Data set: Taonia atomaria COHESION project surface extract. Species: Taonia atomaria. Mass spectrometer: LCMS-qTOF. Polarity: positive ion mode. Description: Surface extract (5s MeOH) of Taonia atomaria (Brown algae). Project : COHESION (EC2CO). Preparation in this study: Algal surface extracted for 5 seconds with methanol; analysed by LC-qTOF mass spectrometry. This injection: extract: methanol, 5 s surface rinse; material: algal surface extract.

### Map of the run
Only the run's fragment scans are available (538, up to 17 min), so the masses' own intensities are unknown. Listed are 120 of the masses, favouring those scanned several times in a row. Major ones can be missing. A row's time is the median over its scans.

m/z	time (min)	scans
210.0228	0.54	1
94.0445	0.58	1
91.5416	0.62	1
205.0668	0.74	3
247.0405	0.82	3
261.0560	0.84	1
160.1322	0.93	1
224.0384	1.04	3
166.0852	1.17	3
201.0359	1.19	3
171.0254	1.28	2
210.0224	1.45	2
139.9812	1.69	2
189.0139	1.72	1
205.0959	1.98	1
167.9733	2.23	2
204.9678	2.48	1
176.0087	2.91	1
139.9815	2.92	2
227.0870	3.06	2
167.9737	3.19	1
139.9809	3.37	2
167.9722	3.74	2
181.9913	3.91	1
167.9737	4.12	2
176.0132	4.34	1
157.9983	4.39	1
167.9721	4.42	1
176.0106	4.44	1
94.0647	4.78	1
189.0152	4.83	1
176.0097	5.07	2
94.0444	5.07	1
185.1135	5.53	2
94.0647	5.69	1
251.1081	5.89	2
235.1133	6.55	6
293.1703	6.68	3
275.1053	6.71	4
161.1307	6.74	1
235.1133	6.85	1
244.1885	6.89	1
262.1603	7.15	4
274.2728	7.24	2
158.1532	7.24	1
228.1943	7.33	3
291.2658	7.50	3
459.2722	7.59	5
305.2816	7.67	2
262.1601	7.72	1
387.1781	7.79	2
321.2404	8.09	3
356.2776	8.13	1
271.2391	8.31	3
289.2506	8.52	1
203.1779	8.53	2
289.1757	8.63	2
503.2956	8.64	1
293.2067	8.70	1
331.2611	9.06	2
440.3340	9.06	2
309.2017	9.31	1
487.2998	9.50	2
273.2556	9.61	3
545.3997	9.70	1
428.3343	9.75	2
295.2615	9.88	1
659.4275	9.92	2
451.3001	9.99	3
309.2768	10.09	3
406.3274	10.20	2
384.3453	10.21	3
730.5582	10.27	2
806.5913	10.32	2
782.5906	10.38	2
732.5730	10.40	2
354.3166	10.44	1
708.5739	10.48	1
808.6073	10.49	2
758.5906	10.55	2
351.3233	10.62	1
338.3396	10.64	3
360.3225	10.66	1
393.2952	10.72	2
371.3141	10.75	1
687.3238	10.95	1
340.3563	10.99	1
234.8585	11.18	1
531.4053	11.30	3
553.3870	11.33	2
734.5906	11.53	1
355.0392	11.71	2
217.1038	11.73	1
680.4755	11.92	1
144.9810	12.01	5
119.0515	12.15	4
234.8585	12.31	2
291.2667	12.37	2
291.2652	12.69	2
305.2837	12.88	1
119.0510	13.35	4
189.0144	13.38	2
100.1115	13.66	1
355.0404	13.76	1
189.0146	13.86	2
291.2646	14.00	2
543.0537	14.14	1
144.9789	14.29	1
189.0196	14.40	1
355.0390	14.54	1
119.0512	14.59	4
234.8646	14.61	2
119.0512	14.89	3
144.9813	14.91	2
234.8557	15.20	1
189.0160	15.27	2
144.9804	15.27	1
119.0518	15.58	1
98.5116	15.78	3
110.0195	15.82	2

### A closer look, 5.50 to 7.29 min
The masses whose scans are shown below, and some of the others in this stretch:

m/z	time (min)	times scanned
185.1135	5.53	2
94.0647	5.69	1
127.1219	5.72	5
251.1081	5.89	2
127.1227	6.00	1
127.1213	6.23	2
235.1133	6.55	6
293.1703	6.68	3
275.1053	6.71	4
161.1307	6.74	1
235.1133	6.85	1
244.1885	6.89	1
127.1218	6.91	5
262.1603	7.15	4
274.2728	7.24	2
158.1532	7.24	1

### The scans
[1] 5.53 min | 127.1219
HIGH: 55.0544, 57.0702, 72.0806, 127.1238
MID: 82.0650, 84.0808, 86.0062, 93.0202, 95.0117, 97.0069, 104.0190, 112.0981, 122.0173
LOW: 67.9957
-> C7H15N2+; most likely C7H14N2 as [M+H]+. No structure assigned. (p = 0.92).
Peak assignments:
m/z 55.0544 C4H7+ loss of C3H8N2
m/z 57.0702 C4H9+ loss of C3H6N2
m/z 72.0806 C4H10N+ loss of C3H5N
m/z 82.0650 C5H8N+ loss of C2H7N
m/z 84.0808 C5H10N+ loss of C2H5N
m/z 127.1238 precursor
Ranked candidates for C7H14N2 [M+H]+:
6% N'-butyl-N-ethylmethanediimine, CCCCN=C=NCC
6% CCN=C=NCC(C)C (in silico)
3% N-butan-2-ylidene-N'-ethylmethanimidamide, CCN=CN=C(C)CC
3% N'-tert-butyl-N-ethylmethanediimine, CCN=C=NC(C)(C)C
82% other

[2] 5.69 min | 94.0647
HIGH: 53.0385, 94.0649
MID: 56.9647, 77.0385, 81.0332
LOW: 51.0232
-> Ion formula C6H8N+; adduct and structure open. (p = 1.00). Likely class: Benzene and substituted derivatives.
Peak assignments:
m/z 51.0232 C4H3+ loss of C2H5N
m/z 53.0385 C4H5+ loss of C2H3N
m/z 77.0385 C6H5+ loss of NH3
m/z 94.0649 precursor

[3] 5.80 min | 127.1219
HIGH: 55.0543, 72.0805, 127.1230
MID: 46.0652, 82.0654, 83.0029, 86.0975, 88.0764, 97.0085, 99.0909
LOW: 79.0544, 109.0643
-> C7H15N2+; most likely C7H14N2 as [M+H]+. No structure assigned. (p = 0.91).
Peak assignments:
m/z 46.0652 C2H8N+ loss of C5H7N
m/z 55.0543 C4H7+ loss of C3H8N2
m/z 72.0805 C4H10N+ loss of C3H5N
m/z 82.0654 C5H8N+ loss of C2H7N
m/z 99.0909 C5H11N2+ loss of C2H4
m/z 127.1230 precursor
Ranked candidates for C7H14N2 [M+H]+:
6% N'-butyl-N-ethylmethanediimine, CCCCN=C=NCC
6% CCN=C=NCC(C)C (in silico)
3% N-butan-2-ylidene-N'-ethylmethanimidamide, CCN=CN=C(C)CC
3% N'-tert-butyl-N-ethylmethanediimine, CCN=C=NC(C)(C)C
82% other

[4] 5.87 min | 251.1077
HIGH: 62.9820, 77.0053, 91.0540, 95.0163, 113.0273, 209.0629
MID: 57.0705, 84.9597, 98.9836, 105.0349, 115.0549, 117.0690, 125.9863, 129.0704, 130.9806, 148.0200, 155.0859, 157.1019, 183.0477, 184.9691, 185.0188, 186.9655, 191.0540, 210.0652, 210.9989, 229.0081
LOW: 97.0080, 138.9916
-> Neutral losses: C3H6 to 209.0629, C5H8 to 183.0477. Low-mass fragments fit 157.1019 C12H13+, 155.0859 C12H11+, 129.0704 C10H9+, 117.0690 C9H9+, 115.0549 C9H7+, 91.0540 C7H7+, 57.0705 C4H9+.

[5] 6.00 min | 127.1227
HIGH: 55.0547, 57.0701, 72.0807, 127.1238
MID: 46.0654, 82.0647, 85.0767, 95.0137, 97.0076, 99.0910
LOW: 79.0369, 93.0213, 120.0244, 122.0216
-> C7H15N2+; most likely C7H14N2 as [M+H]+. No structure assigned. (p = 0.95).
Peak assignments:
m/z 46.0654 C2H8N+ loss of C5H7N
m/z 55.0547 C4H7+ loss of C3H8N2
m/z 57.0701 C4H9+ loss of C3H6N2
m/z 72.0807 C4H10N+ loss of C3H5N
m/z 82.0647 C5H8N+ loss of C2H7N
m/z 85.0767 C4H9N2+ loss of C3H6
m/z 99.0910 C5H11N2+ loss of C2H4
m/z 127.1238 precursor
Ranked candidates for C7H14N2 [M+H]+:
6% N'-butyl-N-ethylmethanediimine, CCCCN=C=NCC
6% CCN=C=NCC(C)C (in silico)
3% N-butan-2-ylidene-N'-ethylmethanimidamide, CCN=CN=C(C)CC
3% N'-tert-butyl-N-ethylmethanediimine, CCN=C=NC(C)(C)C
82% other

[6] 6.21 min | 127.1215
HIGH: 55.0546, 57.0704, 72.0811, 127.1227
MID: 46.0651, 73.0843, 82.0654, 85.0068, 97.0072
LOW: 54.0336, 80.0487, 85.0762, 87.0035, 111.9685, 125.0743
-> C7H15N2+; most likely C7H14N2 as [M+H]+. No structure assigned. (p = 0.95).
Peak assignments:
m/z 46.0651 C2H8N+ loss of C5H7N
m/z 54.0336 C3H4N+ loss of C4H11N
m/z 55.0546 C4H7+ loss of C3H8N2
m/z 57.0704 C4H9+ loss of C3H6N2
m/z 72.0811 C4H10N+ loss of C3H5N
m/z 82.0654 C5H8N+ loss of C2H7N
m/z 85.0762 C4H9N2+ loss of C3H6
m/z 127.1227 precursor
Ranked candidates for C7H14N2 [M+H]+:
6% N'-butyl-N-ethylmethanediimine, CCCCN=C=NCC
6% CCN=C=NCC(C)C (in silico)
3% N-butan-2-ylidene-N'-ethylmethanimidamide, CCN=CN=C(C)CC
3% N'-tert-butyl-N-ethylmethanediimine, CCN=C=NC(C)(C)C
82% other

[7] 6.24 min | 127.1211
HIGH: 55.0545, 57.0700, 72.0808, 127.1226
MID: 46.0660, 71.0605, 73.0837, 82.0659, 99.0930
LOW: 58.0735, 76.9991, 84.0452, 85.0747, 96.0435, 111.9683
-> C7H15N2+; most likely C7H14N2 as [M+H]+. No structure assigned. (p = 0.96).
Peak assignments:
m/z 46.0660 C2H8N+ loss of C5H7N
m/z 55.0545 C4H7+ loss of C3H8N2
m/z 57.0700 C4H9+ loss of C3H6N2
m/z 71.0605 C3H7N2+ loss of C4H8
m/z 72.0808 C4H10N+ loss of C3H5N
m/z 82.0659 C5H8N+ loss of C2H7N
m/z 127.1226 precursor
Ranked candidates for C7H14N2 [M+H]+:
6% N'-butyl-N-ethylmethanediimine, CCCCN=C=NCC
6% CCN=C=NCC(C)C (in silico)
3% N-butan-2-ylidene-N'-ethylmethanimidamide, CCN=CN=C(C)CC
3% N'-tert-butyl-N-ethylmethanediimine, CCN=C=NC(C)(C)C
82% other

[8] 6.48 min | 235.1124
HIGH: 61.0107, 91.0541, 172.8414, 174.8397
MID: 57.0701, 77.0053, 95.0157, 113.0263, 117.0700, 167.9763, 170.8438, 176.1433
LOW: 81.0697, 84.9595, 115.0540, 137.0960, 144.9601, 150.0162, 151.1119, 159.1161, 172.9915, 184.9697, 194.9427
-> Low-mass fragments fit 117.0700 C9H9+, 91.0541 C7H7+, 57.0701 C4H9+.

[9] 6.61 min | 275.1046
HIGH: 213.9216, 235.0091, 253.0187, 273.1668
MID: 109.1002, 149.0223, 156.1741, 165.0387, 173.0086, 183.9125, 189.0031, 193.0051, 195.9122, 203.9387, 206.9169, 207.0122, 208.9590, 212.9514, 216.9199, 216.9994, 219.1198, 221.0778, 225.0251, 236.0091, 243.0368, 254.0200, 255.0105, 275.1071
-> Unassigned.

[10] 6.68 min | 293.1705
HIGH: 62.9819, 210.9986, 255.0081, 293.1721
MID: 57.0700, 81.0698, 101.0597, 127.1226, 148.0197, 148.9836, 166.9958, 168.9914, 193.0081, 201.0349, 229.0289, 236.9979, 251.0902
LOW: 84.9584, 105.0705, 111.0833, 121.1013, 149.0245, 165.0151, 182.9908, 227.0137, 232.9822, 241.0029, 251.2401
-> Low-mass fragments fit 127.1226 C7H15N2+, 121.1013 C9H13+, 81.0698 C6H9+, 57.0700 C4H9+.

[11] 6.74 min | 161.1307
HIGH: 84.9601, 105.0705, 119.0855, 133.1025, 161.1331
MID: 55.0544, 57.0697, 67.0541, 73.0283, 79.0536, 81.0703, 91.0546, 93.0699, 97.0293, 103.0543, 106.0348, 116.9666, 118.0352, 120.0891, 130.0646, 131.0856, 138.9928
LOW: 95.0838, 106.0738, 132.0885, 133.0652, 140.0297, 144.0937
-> Ion formula C12H17+; adduct and structure open. (p = 1.00).
Peak assignments:
m/z 55.0544 C4H7+
m/z 57.0697 C4H9+
m/z 67.0541 C5H7+ loss of C7H10
m/z 79.0536 C6H7+ loss of C6H10
m/z 81.0703 C6H9+ loss of C6H8
m/z 91.0546 C7H7+ loss of C5H10
m/z 93.0699 C7H9+ loss of C5H8
m/z 103.0543 C8H7+ loss of C4H10
m/z 105.0705 C8H9+ loss of C4H8
m/z 119.0855 C9H11+ loss of C3H6
m/z 131.0856 C10H11+ loss of C2H6
m/z 161.1331 precursor
Ranked candidates for C12H18O [M+H-H2O]+:
12% 1-ethenyl-2-methyl-5-prop-1-en-2-ylcyclohex-2-en-1-ol, C=CC1(O)CC(C(=C)C)CC=C1C
7% CC1(C)C2CC=C(C3(O)CC3)C1C2
4% 3-(6,6-dimethyl-2-bicyclo[3.1.1]hept-2-enyl)prop-2-en-1-ol, CC1(C)C2CC=C(C=CCO)C1C2
3% 4,7-dimethyl-2,3,4,4a,5,6-hexahydronaphthalen-2-ol, CC1=CC2=CC(O)CC(C)C2CC1
74% other

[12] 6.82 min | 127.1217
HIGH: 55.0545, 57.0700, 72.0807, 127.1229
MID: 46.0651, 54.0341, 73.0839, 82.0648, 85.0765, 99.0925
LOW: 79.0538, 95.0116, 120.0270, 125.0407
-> C7H15N2+; most likely C7H14N2 as [M+H]+. No structure assigned. (p = 0.96).
Peak assignments:
m/z 46.0651 C2H8N+ loss of C5H7N
m/z 54.0341 C3H4N+ loss of C4H11N
m/z 55.0545 C4H7+ loss of C3H8N2
m/z 57.0700 C4H9+ loss of C3H6N2
m/z 72.0807 C4H10N+ loss of C3H5N
m/z 82.0648 C5H8N+ loss of C2H7N
m/z 85.0765 C4H9N2+ loss of C3H6
m/z 99.0925 C5H11N2+ loss of C2H4
m/z 127.1229 precursor
Ranked candidates for C7H14N2 [M+H]+:
6% N'-butyl-N-ethylmethanediimine, CCCCN=C=NCC
6% CCN=C=NCC(C)C (in silico)
3% N-butan-2-ylidene-N'-ethylmethanimidamide, CCN=CN=C(C)CC
3% N'-tert-butyl-N-ethylmethanediimine, CCN=C=NC(C)(C)C
82% other

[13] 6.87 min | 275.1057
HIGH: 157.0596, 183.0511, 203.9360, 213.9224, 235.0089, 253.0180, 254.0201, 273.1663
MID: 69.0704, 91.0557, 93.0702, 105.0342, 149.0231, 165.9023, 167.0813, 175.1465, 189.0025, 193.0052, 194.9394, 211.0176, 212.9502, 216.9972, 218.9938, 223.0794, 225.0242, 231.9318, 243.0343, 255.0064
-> Best ion formula, uncertain: C14H20NaO2S+. Another ion of the same compound would help confirm this. Much of the strong signal is not assigned to this ion.

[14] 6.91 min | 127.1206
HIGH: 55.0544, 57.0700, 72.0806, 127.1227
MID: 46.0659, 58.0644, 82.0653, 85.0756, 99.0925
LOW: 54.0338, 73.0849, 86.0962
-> Neutral losses: C3H6 to 85.0756. Low-mass fragments fit 85.0756 C4H9N2+, 58.0644 C3H8N+, 46.0659 C2H8N+.

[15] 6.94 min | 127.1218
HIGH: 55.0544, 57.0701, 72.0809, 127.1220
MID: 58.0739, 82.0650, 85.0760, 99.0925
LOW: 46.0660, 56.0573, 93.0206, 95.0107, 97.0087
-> C7H15N2+; most likely C7H14N2 as [M+H]+. No structure assigned. (p = 0.96).
Peak assignments:
m/z 46.0660 C2H8N+ loss of C5H7N
m/z 55.0544 C4H7+ loss of C3H8N2
m/z 57.0701 C4H9+ loss of C3H6N2
m/z 72.0809 C4H10N+ loss of C3H5N
m/z 82.0650 C5H8N+ loss of C2H7N
m/z 85.0760 C4H9N2+ loss of C3H6
m/z 99.0925 C5H11N2+ loss of C2H4
m/z 127.1220 precursor
Ranked candidates for C7H14N2 [M+H]+:
6% N'-butyl-N-ethylmethanediimine, CCCCN=C=NCC
6% CCN=C=NCC(C)C (in silico)
3% N-butan-2-ylidene-N'-ethylmethanimidamide, CCN=CN=C(C)CC
3% N'-tert-butyl-N-ethylmethanediimine, CCN=C=NC(C)(C)C
82% other

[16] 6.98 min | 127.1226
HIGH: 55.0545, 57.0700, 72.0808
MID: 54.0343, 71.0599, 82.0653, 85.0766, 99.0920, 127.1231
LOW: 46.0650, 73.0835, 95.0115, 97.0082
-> C7H15N2+; most likely C7H14N2 as [M+H]+. No structure assigned. (p = 0.90).
Peak assignments:
m/z 54.0343 C3H4N+ loss of C4H11N
m/z 55.0545 C4H7+ loss of C3H8N2
m/z 57.0700 C4H9+ loss of C3H6N2
m/z 71.0599 C3H7N2+ loss of C4H8
m/z 72.0808 C4H10N+ loss of C3H5N
m/z 82.0653 C5H8N+ loss of C2H7N
m/z 85.0766 C4H9N2+ loss of C3H6
m/z 99.0920 C5H11N2+ loss of C2H4
m/z 127.1231 precursor

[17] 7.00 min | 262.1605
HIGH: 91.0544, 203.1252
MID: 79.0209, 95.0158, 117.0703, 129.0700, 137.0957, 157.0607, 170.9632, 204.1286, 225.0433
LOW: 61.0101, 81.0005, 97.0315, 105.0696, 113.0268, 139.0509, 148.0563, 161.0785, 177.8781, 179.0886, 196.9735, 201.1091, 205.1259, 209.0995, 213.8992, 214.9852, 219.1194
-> Low-mass fragments fit 129.0700 C10H9+, 117.0703 C9H9+, 91.0544 C7H7+.

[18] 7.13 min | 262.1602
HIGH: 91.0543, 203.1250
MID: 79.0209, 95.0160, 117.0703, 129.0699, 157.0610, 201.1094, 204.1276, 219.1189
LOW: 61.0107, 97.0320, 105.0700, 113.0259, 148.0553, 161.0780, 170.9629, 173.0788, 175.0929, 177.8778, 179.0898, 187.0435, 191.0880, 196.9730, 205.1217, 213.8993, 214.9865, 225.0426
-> Low-mass fragments fit 129.0699 C10H9+, 117.0703 C9H9+, 91.0543 C7H7+.

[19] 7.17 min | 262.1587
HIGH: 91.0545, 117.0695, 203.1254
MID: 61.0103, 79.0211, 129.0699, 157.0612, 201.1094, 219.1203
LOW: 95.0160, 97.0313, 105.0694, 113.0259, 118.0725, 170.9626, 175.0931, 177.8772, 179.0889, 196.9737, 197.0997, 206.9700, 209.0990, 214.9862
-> Low-mass fragments fit 129.0699 C10H9+, 117.0695 C9H9+, 91.0545 C7H7+.

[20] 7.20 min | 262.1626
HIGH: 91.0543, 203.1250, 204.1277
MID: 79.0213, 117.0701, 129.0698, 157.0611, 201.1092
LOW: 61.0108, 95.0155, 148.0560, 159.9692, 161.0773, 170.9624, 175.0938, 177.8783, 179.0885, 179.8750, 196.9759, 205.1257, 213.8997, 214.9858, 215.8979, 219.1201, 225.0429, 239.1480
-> Low-mass fragments fit 129.0698 C10H9+, 117.0701 C9H9+, 91.0543 C7H7+.

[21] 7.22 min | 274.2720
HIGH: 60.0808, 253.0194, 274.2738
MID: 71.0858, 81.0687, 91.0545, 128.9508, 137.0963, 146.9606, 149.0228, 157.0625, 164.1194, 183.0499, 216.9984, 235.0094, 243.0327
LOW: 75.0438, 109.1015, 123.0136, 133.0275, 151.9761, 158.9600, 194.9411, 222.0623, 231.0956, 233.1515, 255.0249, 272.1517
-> Best ion formula, uncertain: C16H36NO2+.

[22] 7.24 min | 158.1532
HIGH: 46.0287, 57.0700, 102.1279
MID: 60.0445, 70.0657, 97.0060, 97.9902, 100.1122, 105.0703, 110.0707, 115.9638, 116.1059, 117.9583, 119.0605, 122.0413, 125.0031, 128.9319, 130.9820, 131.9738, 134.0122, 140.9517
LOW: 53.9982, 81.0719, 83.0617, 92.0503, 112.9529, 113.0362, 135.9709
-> C9H20NO+; most likely C9H19NO as [M+H]+. No structure assigned. (p = 0.79).
Peak assignments:
m/z 46.0287 CH4NO+
m/z 57.0700 C4H9+
m/z 60.0445 C2H6NO+ loss of C7H14
m/z 70.0657 C4H8N+ loss of C5H12O
m/z 100.1122 C6H14N+ loss of C3H6O
m/z 102.1279 C6H16N+ loss of C3H4O

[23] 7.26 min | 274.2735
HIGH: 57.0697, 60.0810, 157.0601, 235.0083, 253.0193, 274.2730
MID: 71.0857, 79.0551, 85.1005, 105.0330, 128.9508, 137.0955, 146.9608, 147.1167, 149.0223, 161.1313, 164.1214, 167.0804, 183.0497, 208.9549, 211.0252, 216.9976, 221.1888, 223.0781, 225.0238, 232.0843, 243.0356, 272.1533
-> Best ion formula, uncertain: C16H36NO2+. A better scan would help confirm this.

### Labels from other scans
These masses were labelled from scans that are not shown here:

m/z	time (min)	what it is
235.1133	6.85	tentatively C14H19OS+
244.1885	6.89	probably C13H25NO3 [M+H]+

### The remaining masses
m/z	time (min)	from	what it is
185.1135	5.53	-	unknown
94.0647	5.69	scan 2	C6H8N+
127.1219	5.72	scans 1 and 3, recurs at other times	probably C7H14N2 [M+H]+ (perhaps background, or a peak's tail)
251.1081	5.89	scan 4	unknown
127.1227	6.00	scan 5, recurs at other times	probably C7H14N2 [M+H]+ (perhaps background, or a peak's tail)
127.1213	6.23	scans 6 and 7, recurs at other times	probably C7H14N2 [M+H]+ (perhaps background, or a peak's tail)
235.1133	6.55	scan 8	unknown
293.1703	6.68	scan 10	unknown
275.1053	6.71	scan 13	tentatively C14H20NaO2S+ (the spectrum may be mixed)
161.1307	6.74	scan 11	C12H17+
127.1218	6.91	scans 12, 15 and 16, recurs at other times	probably C7H14N2 [M+H]+ (perhaps background, or a peak's tail)
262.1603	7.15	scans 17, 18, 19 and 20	unknown
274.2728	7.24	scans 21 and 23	tentatively C16H36NO2+
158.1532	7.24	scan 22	probably C9H19NO [M+H]+